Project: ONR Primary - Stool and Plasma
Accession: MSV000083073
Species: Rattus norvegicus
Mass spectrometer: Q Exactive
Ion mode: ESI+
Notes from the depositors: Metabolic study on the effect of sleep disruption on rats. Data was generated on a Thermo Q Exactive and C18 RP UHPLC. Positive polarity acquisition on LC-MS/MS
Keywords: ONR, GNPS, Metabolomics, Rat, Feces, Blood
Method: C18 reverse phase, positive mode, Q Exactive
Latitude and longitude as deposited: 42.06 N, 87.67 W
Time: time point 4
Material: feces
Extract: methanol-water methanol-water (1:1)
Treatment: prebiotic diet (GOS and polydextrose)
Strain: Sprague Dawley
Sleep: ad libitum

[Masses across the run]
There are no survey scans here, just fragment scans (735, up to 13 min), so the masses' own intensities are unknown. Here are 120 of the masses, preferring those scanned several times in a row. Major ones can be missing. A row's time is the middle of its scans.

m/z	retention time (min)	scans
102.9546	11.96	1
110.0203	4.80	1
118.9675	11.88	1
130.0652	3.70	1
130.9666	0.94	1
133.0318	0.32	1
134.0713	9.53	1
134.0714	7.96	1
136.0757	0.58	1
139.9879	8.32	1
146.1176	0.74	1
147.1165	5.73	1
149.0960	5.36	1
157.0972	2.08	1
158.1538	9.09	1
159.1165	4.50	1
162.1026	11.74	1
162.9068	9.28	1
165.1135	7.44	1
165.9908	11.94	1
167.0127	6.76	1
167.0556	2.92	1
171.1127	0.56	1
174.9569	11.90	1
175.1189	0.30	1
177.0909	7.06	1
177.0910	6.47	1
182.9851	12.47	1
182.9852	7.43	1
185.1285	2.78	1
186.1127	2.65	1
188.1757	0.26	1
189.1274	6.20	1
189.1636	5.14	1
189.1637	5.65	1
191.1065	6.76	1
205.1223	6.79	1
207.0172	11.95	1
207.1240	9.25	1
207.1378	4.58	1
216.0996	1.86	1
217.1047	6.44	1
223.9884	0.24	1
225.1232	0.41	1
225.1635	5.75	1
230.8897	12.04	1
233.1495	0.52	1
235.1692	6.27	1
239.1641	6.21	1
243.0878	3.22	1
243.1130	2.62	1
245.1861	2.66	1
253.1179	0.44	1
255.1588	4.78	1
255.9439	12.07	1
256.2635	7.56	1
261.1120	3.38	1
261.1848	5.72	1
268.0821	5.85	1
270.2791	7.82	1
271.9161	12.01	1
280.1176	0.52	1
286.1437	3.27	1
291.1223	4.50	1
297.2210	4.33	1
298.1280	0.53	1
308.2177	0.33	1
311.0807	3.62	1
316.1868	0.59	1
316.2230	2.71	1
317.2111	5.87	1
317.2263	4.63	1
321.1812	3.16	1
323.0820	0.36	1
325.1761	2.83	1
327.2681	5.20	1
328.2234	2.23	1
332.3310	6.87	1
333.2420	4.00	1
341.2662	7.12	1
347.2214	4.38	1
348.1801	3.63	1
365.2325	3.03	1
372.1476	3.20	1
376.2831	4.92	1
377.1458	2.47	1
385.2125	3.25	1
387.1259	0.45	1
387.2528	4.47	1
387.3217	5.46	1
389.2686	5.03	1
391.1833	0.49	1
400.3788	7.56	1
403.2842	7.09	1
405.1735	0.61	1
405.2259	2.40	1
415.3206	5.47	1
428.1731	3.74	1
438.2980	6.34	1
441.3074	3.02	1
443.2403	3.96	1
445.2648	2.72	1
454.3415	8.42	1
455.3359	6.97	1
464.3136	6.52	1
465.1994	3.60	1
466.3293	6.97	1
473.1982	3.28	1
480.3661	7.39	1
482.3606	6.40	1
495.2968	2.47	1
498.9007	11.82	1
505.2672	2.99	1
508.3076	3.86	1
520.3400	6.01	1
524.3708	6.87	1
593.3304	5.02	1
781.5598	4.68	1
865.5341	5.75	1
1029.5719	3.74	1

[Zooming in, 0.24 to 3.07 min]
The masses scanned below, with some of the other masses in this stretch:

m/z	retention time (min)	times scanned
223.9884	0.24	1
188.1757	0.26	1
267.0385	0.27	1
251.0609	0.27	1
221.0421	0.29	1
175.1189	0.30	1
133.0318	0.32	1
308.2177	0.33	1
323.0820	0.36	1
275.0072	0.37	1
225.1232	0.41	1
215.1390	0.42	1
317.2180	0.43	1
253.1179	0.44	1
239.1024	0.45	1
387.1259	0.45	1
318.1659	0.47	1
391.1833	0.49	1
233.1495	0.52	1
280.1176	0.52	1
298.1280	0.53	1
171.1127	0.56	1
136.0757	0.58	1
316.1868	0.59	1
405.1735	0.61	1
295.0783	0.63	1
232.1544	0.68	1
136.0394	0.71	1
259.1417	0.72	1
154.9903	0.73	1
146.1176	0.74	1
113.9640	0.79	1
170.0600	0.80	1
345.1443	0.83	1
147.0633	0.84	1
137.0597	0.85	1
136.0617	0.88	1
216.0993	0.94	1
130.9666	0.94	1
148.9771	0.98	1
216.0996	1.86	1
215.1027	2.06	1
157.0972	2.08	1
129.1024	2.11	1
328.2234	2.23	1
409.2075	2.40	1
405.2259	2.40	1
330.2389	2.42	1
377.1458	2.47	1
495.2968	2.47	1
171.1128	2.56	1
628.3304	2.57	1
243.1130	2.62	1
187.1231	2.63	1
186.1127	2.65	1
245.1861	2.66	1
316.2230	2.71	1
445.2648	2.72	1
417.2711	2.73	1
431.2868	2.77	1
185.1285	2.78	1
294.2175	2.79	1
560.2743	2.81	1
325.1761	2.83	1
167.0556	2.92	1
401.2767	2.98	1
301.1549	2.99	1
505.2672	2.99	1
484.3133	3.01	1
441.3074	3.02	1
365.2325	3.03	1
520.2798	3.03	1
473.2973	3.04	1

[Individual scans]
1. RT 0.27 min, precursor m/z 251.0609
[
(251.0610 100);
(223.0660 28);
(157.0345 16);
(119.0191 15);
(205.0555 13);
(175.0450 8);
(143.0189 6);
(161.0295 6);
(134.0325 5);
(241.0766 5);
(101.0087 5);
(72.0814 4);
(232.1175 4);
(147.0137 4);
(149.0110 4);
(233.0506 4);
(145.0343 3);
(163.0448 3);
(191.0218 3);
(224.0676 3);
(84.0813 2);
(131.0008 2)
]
Losses from the precursor: H2O to 233.0506, CO to 223.0660, CH2O2 to 205.0555, C5H8O4 to 119.0191. Formula: undetermined. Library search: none.

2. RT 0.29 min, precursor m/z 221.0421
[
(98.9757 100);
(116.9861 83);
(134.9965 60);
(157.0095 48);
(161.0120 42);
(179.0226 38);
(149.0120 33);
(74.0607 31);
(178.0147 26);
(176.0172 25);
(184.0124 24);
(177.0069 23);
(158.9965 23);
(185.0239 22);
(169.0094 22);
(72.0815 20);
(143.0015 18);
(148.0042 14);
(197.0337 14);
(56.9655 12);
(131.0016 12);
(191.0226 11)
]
Fragments with one fitting formula: 74.0607 C3H8NO+, 72.0815 C4H10N+. Formula: undetermined. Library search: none.

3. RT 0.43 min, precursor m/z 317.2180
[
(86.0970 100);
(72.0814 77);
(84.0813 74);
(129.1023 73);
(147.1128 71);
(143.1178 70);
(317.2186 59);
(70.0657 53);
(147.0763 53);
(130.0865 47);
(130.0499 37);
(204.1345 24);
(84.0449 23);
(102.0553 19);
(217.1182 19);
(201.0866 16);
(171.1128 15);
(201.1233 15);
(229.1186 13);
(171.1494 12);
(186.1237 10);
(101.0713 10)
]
Likely formula C14H28N4O4 ([M+H]+, ion C14H29N4O4+). Estimated probability 0.96. Class: Polypeptides.
Peaks: 70.0657 C4H8N+; 72.0814 C4H10N+; 84.0449 C4H6NO+; 84.0813 C5H10N+; 86.0970 C5H12N+; 101.0713 C4H9N2O+; 102.0553 C4H8NO2+; 129.1023 C6H13N2O+; 130.0499 C5H8NO3+; 130.0865 C6H12NO2+; 143.1178 C7H15N2O+; 147.0763 C5H11N2O3+; 147.1128 C6H15N2O2+; 171.1128 C8H15N2O2+; 171.1494 C9H19N2O+; 186.1237 C8H16N3O2+; 201.0866 C8H13N2O4+; 201.1233 C9H17N2O3+; 204.1345 C8H18N3O3+; 217.1182 C9H17N2O4+; 229.1186 C10H17N2O4+ loss of C4H12N2; 317.2186 C14H29N4O4+ (precursor)
Structure candidates for C14H28N4O4 [M+H]+, most likely first: leucylglycyllysine, CC(C)CC(N)C(=O)NCC(=O)NC(CCCCN)C(=O)O 0.15; isoleucylglycyllysine, CCC(C)C(N)C(=O)NCC(=O)NC(CCCCN)C(=O)O 0.06; not listed 0.79

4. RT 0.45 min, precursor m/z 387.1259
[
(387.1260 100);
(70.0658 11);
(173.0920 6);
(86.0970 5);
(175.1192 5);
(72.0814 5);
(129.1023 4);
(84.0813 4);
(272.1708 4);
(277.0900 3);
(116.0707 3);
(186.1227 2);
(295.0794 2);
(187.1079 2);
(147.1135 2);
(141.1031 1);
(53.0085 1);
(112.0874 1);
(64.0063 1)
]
Fragments with one fitting formula: 173.0920 C7H13N2O3+, 147.1135 C6H15N2O2+, 129.1023 C6H13N2O+, 116.0707 C5H10NO2+, 86.0970 C5H12N+, 84.0813 C5H10N+, 72.0814 C4H10N+, 70.0658 C4H8N+. Candidate ion formulas, none certain: C13H19N6O8+ 0.24. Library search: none.

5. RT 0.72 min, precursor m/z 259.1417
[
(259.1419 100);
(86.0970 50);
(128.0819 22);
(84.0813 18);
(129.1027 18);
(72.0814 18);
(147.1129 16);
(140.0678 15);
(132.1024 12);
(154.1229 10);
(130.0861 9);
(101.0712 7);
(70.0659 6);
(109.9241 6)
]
Likely formula C13H20N2O2 ([M+Na]+, ion C13H20N2NaO2+). This ion alone may not settle the call. Estimated probability 0.89.
Peaks: 70.0659 C4H8N+; 72.0814 C4H10N+; 84.0813 C5H10N+; 86.0970 C5H12N+; 101.0712 C4H9N2O+; 129.1027 C6H13N2O+; 130.0861 C6H12NO2+; 132.1024 C6H14NO2+; 140.0678 C5H11NNaO2+; 147.1129 C6H15N2O2+; 154.1229 C9H16NO+; 259.1419 C13H20N2NaO2+ (precursor)

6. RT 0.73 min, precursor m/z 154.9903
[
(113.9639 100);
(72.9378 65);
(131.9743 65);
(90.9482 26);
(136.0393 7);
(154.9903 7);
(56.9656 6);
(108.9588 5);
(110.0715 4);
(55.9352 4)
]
Likely inorganic or metal-containing ion. Estimated probability 0.80.

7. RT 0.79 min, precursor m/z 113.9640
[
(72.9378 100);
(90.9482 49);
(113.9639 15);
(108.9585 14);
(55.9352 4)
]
Probably not a sample metabolite as such: iron adduct ion, FeC2H4NO+. Estimated probability 0.97.

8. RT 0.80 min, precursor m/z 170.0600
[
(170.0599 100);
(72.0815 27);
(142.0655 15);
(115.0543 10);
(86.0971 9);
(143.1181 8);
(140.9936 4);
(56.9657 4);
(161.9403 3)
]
Composition C11H8NO+; not identified further.

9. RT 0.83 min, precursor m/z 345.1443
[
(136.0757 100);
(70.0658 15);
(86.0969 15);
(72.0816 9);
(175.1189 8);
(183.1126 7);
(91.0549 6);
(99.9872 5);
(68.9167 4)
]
[M+H]+ of C18H20N2O5; a weak lead is Tyr-Tyr, NC(Cc1ccc(O)cc1)C(=O)NC(Cc1ccc(O)cc1)C(=O)O or something close to it. Estimated probability 0.69. Class: Carboxylic acids and derivatives.
Peaks: 70.0658 C4H8N+; 72.0816 C4H10N+; 86.0969 C5H12N+; 91.0549 C7H7+; 136.0757 C8H10NO+; 183.1126 C9H15N2O2+
Structure candidates for C18H20N2O5 [M+H]+, most likely first: Tyr-Tyr, NC(Cc1ccc(O)cc1)C(=O)NC(Cc1ccc(O)cc1)C(=O)O 0.10; not listed 0.90

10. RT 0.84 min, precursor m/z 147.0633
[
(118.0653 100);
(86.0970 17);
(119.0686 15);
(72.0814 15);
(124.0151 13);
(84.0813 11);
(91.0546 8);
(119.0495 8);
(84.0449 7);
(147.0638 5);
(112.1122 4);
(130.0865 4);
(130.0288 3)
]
Formula: undetermined. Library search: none.

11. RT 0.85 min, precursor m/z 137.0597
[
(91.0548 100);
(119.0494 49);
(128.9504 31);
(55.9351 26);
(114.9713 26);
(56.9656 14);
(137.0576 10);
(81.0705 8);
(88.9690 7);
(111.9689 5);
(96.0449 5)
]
Composition C8H9O2+; not identified further. A better scan would help confirm this. Estimated probability 0.95.
Peaks: 81.0705 C6H9+ loss of C2O2; 91.0548 C7H7+ loss of CH2O2; 119.0494 C8H7O+ loss of H2O

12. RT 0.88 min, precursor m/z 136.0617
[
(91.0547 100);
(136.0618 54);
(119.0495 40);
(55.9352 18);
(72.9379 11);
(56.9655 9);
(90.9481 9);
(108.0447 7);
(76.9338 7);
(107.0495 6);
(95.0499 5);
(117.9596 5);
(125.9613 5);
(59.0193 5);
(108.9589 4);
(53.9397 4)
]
Composition C5H6N5+; not identified further. Some main peaks are unassigned, so the spectrum may be mixed.

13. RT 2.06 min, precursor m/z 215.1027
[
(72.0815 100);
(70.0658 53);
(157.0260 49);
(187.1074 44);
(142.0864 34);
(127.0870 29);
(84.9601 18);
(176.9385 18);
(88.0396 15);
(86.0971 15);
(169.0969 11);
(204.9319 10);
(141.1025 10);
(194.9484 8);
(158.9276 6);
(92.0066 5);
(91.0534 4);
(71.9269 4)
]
Composition C9H15N2O4+; not identified further. Estimated probability 0.99. Class: Carboxylic acids and derivatives.
Peaks: 70.0658 C4H8N+; 72.0815 C4H10N+; 86.0971 C5H12N+; 88.0396 C3H6NO2+; 91.0534 C7H7+; 127.0870 C6H11N2O+ loss of C3H4O3; 141.1025 C7H13N2O+ loss of C2H2O3; 142.0864 C7H12NO2+ loss of C2H3NO2; 169.0969 C8H13N2O2+ loss of CH2O2; 187.1074 C8H15N2O3+ loss of CO

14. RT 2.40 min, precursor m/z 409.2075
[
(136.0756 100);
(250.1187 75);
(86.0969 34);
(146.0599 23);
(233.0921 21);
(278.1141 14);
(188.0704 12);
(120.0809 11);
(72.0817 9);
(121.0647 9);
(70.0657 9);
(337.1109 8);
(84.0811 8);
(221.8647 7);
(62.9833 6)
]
Likely formula C19H28N4O6 ([M+H]+, ion C19H29N4O6+). Estimated probability 0.97. Class: Polypeptides.
Peaks: 70.0657 C4H8N+; 72.0817 C4H10N+; 84.0811 C5H10N+; 86.0969 C5H12N+; 120.0809 C8H10N+; 121.0647 C8H9O+; 136.0756 C8H10NO+; 146.0599 C9H8NO+; 188.0704 C11H10NO2+; 233.0921 C12H13N2O3+; 250.1187 C12H16N3O3+; 278.1141 C13H16N3O4+
Structure candidates for C19H28N4O6 [M+H]+, most likely first: Asn-Tyr-Leu, CC(C)CC(NC(=O)C(Cc1ccc(O)cc1)NC(=O)C(N)CC(N)=O)C(=O)O 0.07; Asn-Tyr-Ile, CCC(C)C(NC(=O)C(Cc1ccc(O)cc1)NC(=O)C(N)CC(N)=O)C(=O)O 0.04; not listed 0.89

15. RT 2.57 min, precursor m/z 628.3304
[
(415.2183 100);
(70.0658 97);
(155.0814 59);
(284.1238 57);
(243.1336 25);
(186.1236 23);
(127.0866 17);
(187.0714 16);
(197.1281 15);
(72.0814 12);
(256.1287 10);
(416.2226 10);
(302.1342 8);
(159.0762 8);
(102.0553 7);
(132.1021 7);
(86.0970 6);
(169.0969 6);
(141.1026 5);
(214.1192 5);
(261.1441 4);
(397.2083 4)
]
Likely formula C27H45N7O10 ([M+H]+, ion C27H46N7O10+). Estimated probability 0.93. Class: Carboxylic acids and derivatives.
Peaks: 70.0658 C4H8N+; 72.0814 C4H10N+; 86.0970 C5H12N+; 102.0553 C4H8NO2+; 127.0866 C6H11N2O+; 132.1021 C6H14NO2+; 141.1026 C7H13N2O+; 155.0814 C7H11N2O2+; 159.0762 C6H11N2O3+; 169.0969 C8H13N2O2+; 186.1236 C8H16N3O2+; 187.0714 C7H11N2O4+; 197.1281 C10H17N2O2+; 214.1192 C9H16N3O3+; 243.1336 C11H19N2O4+; 256.1287 C11H18N3O4+; 261.1441 C11H21N2O5+; 284.1238 C12H18N3O5+; 302.1342 C12H20N3O6+; 415.2183 C18H31N4O7+

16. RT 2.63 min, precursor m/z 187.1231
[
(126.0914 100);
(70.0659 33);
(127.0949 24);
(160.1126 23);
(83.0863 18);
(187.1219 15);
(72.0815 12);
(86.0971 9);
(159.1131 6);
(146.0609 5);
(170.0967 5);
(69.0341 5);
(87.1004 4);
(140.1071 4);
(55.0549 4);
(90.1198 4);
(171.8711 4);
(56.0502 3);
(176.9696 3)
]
Composition C12H15N2+; not identified further. A better scan would help confirm this.

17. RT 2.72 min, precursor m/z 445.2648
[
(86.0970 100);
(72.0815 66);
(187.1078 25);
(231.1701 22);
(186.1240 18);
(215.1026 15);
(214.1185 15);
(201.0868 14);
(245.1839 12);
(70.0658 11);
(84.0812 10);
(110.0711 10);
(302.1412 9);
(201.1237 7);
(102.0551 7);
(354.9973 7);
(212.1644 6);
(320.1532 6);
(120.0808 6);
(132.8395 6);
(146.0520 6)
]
Likely formula C20H36N4O7 ([M+H]+, ion C20H37N4O7+). Estimated probability 0.97.
Peaks: 70.0658 C4H8N+; 72.0815 C4H10N+; 84.0812 C5H10N+; 86.0970 C5H12N+; 102.0551 C4H8NO2+; 110.0711 C5H8N3+; 120.0808 C8H10N+; 186.1240 C8H16N3O2+; 187.1078 C8H15N2O3+; 201.0868 C8H13N2O4+; 201.1237 C9H17N2O3+; 212.1644 C12H22NO2+; 214.1185 C9H16N3O3+; 215.1026 C9H15N2O4+; 231.1701 C11H23N2O3+

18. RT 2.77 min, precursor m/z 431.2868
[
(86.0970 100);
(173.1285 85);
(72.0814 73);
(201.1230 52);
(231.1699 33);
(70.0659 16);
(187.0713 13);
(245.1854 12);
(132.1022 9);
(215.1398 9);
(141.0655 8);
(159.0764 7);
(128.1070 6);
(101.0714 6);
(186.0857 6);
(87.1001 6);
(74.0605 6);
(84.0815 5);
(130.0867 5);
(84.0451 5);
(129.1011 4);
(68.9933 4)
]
Likely formula C20H38N4O6 ([M+H]+, ion C20H39N4O6+). Estimated probability 0.97.
Peaks: 70.0659 C4H8N+; 72.0814 C4H10N+; 74.0605 C3H8NO+; 84.0451 C4H6NO+; 84.0815 C5H10N+; 86.0970 C5H12N+; 101.0714 C4H9N2O+; 128.1070 C7H14NO+; 130.0867 C6H12NO2+; 132.1022 C6H14NO2+; 141.0655 C6H9N2O2+; 159.0764 C6H11N2O3+; 173.1285 C8H17N2O2+; 187.0713 C7H11N2O4+; 201.1230 C9H17N2O3+; 215.1398 C10H19N2O3+; 231.1699 C11H23N2O3+; 245.1854 C12H25N2O3+

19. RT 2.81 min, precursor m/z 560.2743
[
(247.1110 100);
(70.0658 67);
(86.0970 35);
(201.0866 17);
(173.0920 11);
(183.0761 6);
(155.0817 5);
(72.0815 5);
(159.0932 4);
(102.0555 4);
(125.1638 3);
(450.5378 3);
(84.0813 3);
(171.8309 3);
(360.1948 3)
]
Likely formula C24H41N5O8S ([M+H]+, ion C24H42N5O8S+). Estimated probability 0.97. Class: Polypeptides.
Peaks: 70.0658 C4H8N+; 72.0815 C4H10N+; 86.0970 C5H12N+; 155.0817 C7H11N2O2+; 173.0920 C7H13N2O3+; 183.0761 C8H11N2O3+; 201.0866 C8H13N2O4+
Structure candidates for C24H41N5O8S [M+H]+, most likely first: CCC(C)C(NC(=O)C(C)NC(=O)C(N)CCC(=O)O)C(=O)N1CCCC1C(=O)NC(CCSC)C(=O)O 0.18; CSCCC(NC(=O)C1CCCN1C(=O)C(CC(C)C)NC(=O)C(CCC(=O)O)NC(=O)C(C)N)C(=O)O (in silico) 0.05; CCC(C)C(NC(=O)C(CCC(=O)O)NC(=O)C(C)N)C(=O)N1CCCC1C(=O)NC(CCSC)C(=O)O (in silico) 0.03; not listed 0.74

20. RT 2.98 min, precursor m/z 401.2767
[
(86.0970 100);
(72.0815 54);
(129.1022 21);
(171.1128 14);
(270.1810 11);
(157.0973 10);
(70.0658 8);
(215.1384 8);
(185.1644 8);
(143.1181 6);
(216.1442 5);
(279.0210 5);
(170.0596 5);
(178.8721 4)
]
Likely formula C19H36N4O5 ([M+H]+, ion C19H37N4O5+). Estimated probability 0.97. Class: Polypeptides.
Peaks: 70.0658 C4H8N+; 72.0815 C4H10N+; 86.0970 C5H12N+; 129.1022 C6H13N2O+; 143.1181 C7H15N2O+; 157.0973 C7H13N2O2+; 170.0596 C11H8NO+; 171.1128 C8H15N2O2+; 185.1644 C10H21N2O+; 215.1384 C10H19N2O3+; 270.1810 C13H24N3O3+

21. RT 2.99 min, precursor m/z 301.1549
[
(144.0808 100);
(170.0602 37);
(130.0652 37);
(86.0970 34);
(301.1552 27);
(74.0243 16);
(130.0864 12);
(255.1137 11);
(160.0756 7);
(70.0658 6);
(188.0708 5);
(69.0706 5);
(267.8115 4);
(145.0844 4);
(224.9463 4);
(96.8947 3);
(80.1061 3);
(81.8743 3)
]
Composition C17H21N2O3+; not identified further. Estimated probability 0.99.
Peaks: 69.0706 C5H9+; 70.0658 C4H8N+; 74.0243 C2H4NO2+; 86.0970 C5H12N+; 130.0652 C9H8N+; 130.0864 C6H12NO2+; 144.0808 C10H10N+; 160.0756 C10H10NO+; 170.0602 C11H8NO+; 188.0708 C11H10NO2+; 255.1137 C15H15N2O2+ loss of C2H6O; 301.1552 C17H21N2O3+ (precursor)

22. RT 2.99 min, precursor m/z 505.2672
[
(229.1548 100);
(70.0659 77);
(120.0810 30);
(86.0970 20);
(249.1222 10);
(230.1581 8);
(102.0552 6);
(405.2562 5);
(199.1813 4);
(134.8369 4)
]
Likely formula C25H36N4O7 ([M+H]+, ion C25H37N4O7+). Estimated probability 0.78.
Peaks: 70.0659 C4H8N+; 86.0970 C5H12N+; 102.0552 C4H8NO2+; 120.0810 C8H10N+; 199.1813 C11H23N2O+; 229.1548 C11H21N2O3+

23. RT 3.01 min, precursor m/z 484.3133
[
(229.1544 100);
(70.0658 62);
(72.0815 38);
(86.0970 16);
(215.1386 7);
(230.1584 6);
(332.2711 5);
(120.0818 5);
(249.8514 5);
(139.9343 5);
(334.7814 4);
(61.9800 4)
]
Likely formula C23H41N5O6 ([M+H]+, ion C23H42N5O6+). Estimated probability 0.97. Class: Polypeptides.
Peaks: 70.0658 C4H8N+; 72.0815 C4H10N+; 86.0970 C5H12N+; 120.0818 C8H10N+; 215.1386 C10H19N2O3+; 229.1544 C11H21N2O3+

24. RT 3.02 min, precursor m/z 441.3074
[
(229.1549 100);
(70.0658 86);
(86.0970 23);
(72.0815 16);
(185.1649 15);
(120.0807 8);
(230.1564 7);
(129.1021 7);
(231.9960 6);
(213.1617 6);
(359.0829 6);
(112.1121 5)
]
Likely formula C22H40N4O5 ([M+H]+, ion C22H41N4O5+). Estimated probability 0.97.
Peaks: 70.0658 C4H8N+; 72.0815 C4H10N+; 86.0970 C5H12N+; 112.1121 C7H14N+; 120.0807 C8H10N+; 129.1021 C6H13N2O+; 185.1649 C10H21N2O+; 229.1549 C11H21N2O3+
Structure candidates for C22H40N4O5 [M+H]+, most likely first: CCC(C)C(N)C(=O)NC(C(=O)N1CCCC1C(=O)NC(C(=O)O)C(C)CC)C(C)C (in silico) 0.13; not listed 0.87

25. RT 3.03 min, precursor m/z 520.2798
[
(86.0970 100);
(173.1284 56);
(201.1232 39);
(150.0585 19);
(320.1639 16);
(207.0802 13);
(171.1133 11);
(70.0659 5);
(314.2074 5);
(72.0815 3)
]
Likely formula C22H41N5O7S ([M+H]+, ion C22H42N5O7S+). Estimated probability 0.99. Class: Polypeptides.
Peaks: 70.0659 C4H8N+; 86.0970 C5H12N+; 150.0585 C5H12NO2S+; 171.1133 C8H15N2O2+; 173.1284 C8H17N2O2+; 201.1232 C9H17N2O3+; 314.2074 C15H28N3O4+; 320.1639 C13H26N3O4S+

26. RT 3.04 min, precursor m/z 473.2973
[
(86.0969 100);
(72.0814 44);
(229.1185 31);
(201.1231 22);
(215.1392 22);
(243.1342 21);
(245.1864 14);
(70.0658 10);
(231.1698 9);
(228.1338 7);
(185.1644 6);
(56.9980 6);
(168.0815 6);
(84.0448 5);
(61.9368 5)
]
Composition C22H41N4O7+; not identified further. Estimated probability 0.99.
Peaks: 56.9980 C2HO2+; 70.0658 C4H8N+; 72.0814 C4H10N+; 84.0448 C4H6NO+; 86.0969 C5H12N+; 168.0815 C12H10N+; 185.1644 C10H21N2O+; 201.1231 C9H17N2O3+; 215.1392 C10H19N2O3+; 228.1338 C10H18N3O3+; 229.1185 C10H17N2O4+; 231.1698 C11H23N2O3+; 243.1342 C11H19N2O4+; 245.1864 C12H25N2O3+

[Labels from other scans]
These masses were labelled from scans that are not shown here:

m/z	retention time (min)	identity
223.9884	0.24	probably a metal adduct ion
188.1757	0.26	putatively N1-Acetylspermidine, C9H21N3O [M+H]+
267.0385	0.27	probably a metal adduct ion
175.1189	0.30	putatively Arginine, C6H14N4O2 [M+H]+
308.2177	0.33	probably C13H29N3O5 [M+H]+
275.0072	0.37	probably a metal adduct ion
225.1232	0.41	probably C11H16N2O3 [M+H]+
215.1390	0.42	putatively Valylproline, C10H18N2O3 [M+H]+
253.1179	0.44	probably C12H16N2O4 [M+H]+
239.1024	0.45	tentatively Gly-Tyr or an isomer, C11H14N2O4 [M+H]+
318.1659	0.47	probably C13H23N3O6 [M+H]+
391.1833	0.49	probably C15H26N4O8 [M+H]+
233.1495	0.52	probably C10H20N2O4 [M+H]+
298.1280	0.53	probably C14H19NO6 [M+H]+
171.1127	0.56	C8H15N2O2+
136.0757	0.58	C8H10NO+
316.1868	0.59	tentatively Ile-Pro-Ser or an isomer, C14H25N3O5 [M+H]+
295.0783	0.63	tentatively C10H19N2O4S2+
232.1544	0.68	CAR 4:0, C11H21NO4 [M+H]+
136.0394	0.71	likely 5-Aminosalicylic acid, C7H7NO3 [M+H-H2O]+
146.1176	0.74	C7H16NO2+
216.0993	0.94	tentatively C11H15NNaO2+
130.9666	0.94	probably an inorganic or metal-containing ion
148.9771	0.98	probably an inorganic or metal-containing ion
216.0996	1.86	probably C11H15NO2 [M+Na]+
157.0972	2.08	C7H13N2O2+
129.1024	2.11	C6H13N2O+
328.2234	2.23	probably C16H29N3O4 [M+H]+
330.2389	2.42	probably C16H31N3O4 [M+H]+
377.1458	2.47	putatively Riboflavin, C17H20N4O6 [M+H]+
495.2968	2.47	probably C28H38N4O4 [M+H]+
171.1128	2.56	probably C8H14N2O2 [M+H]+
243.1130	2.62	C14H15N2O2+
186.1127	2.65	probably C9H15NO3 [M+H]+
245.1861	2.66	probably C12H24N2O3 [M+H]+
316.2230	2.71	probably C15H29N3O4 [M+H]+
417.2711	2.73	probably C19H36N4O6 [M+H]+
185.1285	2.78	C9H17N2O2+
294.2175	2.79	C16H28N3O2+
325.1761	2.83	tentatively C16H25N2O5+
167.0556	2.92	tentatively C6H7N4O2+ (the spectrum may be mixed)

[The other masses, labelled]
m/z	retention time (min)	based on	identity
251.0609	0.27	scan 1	not assigned
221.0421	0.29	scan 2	not assigned
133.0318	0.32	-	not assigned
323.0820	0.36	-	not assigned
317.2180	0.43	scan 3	probably C14H28N4O4 [M+H]+
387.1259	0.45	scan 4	not assigned
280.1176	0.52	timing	probably [M+H-H2O]+ of the molecule that gives 298.1280 (C14H19NO6)
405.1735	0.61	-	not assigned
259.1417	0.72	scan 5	probably C13H20N2O2 [M+Na]+
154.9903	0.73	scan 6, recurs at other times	probably an inorganic or metal-containing ion (perhaps background, or a peak's tail)
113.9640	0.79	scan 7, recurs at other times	probably an iron adduct ion (perhaps background, or a peak's tail)
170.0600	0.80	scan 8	probably C11H8NO+
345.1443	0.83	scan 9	tentatively Tyr-Tyr or an isomer, C18H20N2O5 [M+H]+
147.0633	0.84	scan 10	not assigned
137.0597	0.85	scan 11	probably C8H9O2+
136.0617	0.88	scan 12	probably C5H6N5+ (the spectrum may be mixed)
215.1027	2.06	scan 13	C9H15N2O4+
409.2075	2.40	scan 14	probably C19H28N4O6 [M+H]+
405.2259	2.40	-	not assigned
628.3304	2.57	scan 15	probably C27H45N7O10 [M+H]+
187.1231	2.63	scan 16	probably C12H15N2+
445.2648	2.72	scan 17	probably C20H36N4O7 [M+H]+
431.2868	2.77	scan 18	probably C20H38N4O6 [M+H]+
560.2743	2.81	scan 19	probably C24H41N5O8S [M+H]+
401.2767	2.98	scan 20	probably C19H36N4O5 [M+H]+
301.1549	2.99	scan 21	C17H21N2O3+
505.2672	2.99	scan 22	probably C25H36N4O7 [M+H]+
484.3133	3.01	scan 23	probably C23H41N5O6 [M+H]+
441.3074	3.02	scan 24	probably C22H40N4O5 [M+H]+
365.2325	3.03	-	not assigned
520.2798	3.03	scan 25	probably C22H41N5O7S [M+H]+
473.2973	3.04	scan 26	C22H41N4O7+

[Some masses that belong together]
- At 0.53 min, 2 masses probably come from one molecule, C14H19NO6: 298.1280 [M+H]+ and 280.1176 [M+H-H2O]+.